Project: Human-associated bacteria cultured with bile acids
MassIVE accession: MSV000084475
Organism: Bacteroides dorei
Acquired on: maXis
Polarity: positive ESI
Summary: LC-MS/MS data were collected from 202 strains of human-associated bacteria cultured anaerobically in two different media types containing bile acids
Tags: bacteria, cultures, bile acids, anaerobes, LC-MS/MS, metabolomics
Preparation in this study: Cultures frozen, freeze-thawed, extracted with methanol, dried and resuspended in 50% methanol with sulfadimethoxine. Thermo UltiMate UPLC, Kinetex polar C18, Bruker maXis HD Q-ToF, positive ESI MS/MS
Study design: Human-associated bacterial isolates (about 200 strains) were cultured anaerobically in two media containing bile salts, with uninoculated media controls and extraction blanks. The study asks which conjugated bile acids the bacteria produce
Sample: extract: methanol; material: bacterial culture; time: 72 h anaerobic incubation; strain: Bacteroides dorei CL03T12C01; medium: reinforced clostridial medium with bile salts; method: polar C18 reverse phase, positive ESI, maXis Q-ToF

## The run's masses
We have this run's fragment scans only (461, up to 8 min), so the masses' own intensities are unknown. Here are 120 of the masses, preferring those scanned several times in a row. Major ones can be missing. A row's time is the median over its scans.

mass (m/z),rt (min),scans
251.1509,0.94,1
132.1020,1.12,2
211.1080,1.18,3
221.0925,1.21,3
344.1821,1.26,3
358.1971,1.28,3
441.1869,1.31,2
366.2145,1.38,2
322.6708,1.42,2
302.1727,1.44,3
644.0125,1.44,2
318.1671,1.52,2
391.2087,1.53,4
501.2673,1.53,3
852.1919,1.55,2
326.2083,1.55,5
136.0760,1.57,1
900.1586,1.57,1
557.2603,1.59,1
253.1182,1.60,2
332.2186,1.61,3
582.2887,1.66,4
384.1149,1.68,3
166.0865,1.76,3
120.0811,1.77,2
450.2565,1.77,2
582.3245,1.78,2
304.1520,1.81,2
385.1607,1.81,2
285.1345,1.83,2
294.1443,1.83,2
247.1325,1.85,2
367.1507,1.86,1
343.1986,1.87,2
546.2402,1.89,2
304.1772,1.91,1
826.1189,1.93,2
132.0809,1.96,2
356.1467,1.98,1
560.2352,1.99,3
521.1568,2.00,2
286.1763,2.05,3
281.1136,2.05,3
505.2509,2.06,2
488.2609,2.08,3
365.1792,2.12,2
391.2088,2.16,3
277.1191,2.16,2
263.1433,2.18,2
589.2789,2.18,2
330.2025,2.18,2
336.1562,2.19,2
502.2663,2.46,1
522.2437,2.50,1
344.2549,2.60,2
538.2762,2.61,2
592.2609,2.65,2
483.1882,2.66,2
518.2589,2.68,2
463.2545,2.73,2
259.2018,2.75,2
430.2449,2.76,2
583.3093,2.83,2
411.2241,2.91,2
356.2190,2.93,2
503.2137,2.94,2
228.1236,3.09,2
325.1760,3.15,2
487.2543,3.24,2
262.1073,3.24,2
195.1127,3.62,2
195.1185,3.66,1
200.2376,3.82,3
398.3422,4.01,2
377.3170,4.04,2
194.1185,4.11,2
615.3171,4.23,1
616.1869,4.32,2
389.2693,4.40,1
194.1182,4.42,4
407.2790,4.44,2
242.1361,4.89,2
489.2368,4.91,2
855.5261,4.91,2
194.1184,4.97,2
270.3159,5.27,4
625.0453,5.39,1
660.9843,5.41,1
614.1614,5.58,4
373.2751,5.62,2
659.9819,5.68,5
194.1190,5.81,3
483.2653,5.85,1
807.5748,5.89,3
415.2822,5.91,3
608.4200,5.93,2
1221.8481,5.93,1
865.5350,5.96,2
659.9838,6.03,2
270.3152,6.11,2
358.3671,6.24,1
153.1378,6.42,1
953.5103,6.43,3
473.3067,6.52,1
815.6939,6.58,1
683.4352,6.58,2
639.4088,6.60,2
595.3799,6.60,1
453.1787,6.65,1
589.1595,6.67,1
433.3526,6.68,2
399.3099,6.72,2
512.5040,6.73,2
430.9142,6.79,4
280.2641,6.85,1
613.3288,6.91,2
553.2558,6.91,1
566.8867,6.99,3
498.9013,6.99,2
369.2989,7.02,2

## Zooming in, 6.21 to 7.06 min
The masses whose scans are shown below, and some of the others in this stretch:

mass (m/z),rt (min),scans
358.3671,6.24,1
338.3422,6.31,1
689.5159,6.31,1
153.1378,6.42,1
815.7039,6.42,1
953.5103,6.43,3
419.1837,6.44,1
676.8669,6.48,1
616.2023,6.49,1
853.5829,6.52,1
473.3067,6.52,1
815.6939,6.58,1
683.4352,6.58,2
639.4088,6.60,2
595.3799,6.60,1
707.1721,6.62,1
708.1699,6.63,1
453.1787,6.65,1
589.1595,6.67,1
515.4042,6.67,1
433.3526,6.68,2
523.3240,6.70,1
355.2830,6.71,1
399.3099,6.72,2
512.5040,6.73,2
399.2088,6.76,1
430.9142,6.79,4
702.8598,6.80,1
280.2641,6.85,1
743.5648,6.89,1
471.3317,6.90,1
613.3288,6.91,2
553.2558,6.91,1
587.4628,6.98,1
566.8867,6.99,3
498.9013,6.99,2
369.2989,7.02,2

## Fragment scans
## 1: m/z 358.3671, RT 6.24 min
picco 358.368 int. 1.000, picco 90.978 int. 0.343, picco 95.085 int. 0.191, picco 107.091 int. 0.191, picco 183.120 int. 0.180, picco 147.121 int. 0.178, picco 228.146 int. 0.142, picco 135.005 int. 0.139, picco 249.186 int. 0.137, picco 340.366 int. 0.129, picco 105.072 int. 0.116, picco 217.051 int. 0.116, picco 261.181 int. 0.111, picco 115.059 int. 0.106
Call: Ion formula C22H48NO2+; adduct and structure open. This scan alone may not settle the call. Much of the strong signal is not assigned to this ion.

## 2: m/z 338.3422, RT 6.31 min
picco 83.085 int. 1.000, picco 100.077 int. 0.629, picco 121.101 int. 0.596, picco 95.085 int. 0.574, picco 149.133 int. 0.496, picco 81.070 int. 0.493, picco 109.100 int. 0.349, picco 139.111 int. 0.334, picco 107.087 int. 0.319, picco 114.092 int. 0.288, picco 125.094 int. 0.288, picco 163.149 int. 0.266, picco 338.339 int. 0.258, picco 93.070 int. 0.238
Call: A weak lead: FA 22:1 amide, C22H43NO, [M+H]+.

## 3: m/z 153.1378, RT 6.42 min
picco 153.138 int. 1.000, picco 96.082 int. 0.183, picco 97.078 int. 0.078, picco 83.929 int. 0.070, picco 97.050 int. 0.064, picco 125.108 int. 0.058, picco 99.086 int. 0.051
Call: Ion formula C9H17N2+; adduct and structure open. This scan alone may not settle the call.

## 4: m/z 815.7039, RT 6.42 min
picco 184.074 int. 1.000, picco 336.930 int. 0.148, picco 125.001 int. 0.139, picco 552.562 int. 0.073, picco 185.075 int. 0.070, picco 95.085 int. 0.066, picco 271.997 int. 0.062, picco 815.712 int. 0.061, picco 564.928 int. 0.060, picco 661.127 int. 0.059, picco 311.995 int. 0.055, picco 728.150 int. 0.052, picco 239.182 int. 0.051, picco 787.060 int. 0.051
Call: sphingomyelin; SM 42:1;O2; C47H95N2O6P; [M+H]+. Sum composition; the individual chains are not resolved.
Peak formulas, by exact mass:
184.074: C5H15NO4P+
125.001: C2H6O4P+
95.085: C7H11+

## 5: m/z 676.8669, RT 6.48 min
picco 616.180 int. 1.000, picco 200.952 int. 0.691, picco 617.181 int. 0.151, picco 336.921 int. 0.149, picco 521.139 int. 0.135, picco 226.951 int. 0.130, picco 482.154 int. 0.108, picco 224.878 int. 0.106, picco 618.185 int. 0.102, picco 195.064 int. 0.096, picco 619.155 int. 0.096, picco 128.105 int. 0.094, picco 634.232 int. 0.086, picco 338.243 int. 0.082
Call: Likely inorganic or metal-containing ion. This scan alone may not settle the call.

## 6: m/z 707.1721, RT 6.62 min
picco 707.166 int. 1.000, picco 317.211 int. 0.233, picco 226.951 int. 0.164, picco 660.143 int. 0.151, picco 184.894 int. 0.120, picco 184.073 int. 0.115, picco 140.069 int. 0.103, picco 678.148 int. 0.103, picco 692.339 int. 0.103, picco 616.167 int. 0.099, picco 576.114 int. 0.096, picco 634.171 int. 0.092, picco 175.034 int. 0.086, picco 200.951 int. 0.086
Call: Not annotated.

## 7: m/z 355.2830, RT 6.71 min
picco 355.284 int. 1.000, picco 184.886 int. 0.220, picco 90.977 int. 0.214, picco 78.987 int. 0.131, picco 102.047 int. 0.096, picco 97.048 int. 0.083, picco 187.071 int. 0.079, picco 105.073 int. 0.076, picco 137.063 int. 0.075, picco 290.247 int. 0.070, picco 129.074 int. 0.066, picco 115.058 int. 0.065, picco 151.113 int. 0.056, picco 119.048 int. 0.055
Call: Tentative composition C21H39O4+. This scan alone may not settle the call.

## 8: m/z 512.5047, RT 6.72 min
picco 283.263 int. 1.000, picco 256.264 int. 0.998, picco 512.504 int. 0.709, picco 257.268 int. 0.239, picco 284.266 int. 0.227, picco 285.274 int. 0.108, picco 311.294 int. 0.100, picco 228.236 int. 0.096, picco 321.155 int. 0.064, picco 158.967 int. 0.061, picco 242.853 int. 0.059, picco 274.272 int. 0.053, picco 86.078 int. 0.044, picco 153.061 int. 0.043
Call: Ion formula C32H66NO3+; adduct and structure open. This scan alone may not settle the call.
Peak formulas, by exact mass:
512.504: C32H66NO3+ precursor
311.294: C20H39O2+
283.263: C18H35O2+
256.264: C16H34NO+

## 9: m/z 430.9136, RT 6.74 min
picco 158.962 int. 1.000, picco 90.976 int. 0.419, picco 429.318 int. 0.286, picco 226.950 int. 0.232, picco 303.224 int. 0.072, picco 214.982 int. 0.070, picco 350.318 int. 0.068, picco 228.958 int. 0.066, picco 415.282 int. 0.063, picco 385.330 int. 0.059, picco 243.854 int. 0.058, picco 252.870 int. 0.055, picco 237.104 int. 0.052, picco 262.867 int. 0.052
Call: Likely salt cluster ion.

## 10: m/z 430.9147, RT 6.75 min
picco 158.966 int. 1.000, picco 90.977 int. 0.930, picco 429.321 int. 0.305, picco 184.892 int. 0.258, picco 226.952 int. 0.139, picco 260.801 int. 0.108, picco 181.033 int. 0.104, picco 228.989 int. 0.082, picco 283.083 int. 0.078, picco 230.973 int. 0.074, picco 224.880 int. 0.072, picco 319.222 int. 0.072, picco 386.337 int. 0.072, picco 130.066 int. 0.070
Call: Likely salt cluster ion.

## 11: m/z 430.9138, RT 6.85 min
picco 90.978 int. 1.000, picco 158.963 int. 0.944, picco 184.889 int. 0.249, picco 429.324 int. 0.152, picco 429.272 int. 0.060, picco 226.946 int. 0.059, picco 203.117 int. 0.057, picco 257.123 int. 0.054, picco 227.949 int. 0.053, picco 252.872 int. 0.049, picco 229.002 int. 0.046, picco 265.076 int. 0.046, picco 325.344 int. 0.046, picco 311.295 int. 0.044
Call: Likely salt cluster ion.

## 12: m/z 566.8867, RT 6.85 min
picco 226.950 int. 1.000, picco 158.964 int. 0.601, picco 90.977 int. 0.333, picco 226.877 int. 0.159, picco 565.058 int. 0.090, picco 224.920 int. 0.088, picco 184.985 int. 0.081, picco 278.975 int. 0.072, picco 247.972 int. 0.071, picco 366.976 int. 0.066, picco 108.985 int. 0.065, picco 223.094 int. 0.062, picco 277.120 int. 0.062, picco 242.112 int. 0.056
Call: Likely salt cluster ion.

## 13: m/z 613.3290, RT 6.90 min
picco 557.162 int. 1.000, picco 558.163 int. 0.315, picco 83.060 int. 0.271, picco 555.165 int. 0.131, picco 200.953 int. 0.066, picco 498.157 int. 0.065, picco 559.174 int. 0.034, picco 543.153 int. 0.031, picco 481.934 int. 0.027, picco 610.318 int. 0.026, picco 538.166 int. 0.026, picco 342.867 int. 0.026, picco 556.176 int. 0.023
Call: Tentative composition C34H37N12+. This scan alone may not settle the call. Much of the strong signal is not assigned to this ion.

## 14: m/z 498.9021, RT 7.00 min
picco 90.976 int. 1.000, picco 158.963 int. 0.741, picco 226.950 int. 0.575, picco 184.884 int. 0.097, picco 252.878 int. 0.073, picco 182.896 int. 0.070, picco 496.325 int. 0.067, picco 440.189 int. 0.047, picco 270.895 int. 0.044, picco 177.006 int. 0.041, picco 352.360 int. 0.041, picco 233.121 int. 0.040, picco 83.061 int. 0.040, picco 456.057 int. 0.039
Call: Likely salt cluster ion.

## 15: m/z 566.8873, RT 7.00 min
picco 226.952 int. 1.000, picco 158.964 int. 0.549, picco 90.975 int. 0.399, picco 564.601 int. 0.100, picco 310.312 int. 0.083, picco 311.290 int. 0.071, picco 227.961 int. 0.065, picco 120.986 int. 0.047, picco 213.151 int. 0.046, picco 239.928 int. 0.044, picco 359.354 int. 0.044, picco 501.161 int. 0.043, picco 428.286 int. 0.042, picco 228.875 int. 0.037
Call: Likely salt cluster ion.

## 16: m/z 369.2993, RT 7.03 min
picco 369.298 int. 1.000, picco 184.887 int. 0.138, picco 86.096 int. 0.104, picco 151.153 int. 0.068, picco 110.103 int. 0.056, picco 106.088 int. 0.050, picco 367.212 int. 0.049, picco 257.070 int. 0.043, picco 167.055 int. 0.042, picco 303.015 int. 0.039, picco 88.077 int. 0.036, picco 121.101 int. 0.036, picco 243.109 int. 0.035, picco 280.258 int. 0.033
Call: By mass alone: 121.101 C9H13+, 86.096 C5H12N+. Possible markers: 86.096 (leucine or isoleucine immonium).

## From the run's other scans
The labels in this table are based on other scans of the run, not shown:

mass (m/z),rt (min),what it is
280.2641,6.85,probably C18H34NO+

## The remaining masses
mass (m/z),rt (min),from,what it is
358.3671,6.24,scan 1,probably C22H48NO2+ (the spectrum may be mixed)
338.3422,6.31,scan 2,"tentatively FA 22:1 amide, C22H43NO [M+H]+, usually a lab contaminant"
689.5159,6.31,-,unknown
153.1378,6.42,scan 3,probably C9H17N2+
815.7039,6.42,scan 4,"SM 42:1;O2, C47H95N2O6P [M+H]+"
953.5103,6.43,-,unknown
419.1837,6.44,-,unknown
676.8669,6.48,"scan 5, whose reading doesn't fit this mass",unknown
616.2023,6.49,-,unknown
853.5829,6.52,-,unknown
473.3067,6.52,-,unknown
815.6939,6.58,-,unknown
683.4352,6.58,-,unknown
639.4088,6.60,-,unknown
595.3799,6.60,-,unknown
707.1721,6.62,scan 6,unknown
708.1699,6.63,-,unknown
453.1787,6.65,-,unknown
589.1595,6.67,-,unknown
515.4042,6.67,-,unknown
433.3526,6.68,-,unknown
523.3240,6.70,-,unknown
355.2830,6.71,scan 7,tentatively C21H39O4+
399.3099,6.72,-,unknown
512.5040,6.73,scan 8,probably C32H66NO3+
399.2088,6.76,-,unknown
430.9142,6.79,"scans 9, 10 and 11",probably a salt cluster ion
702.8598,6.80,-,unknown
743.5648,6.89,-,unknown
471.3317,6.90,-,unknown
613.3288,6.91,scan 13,tentatively C34H37N12+ (the spectrum may be mixed)
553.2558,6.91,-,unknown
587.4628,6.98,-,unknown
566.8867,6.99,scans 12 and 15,probably a salt cluster ion
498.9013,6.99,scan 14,probably a salt cluster ion
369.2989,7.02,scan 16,unknown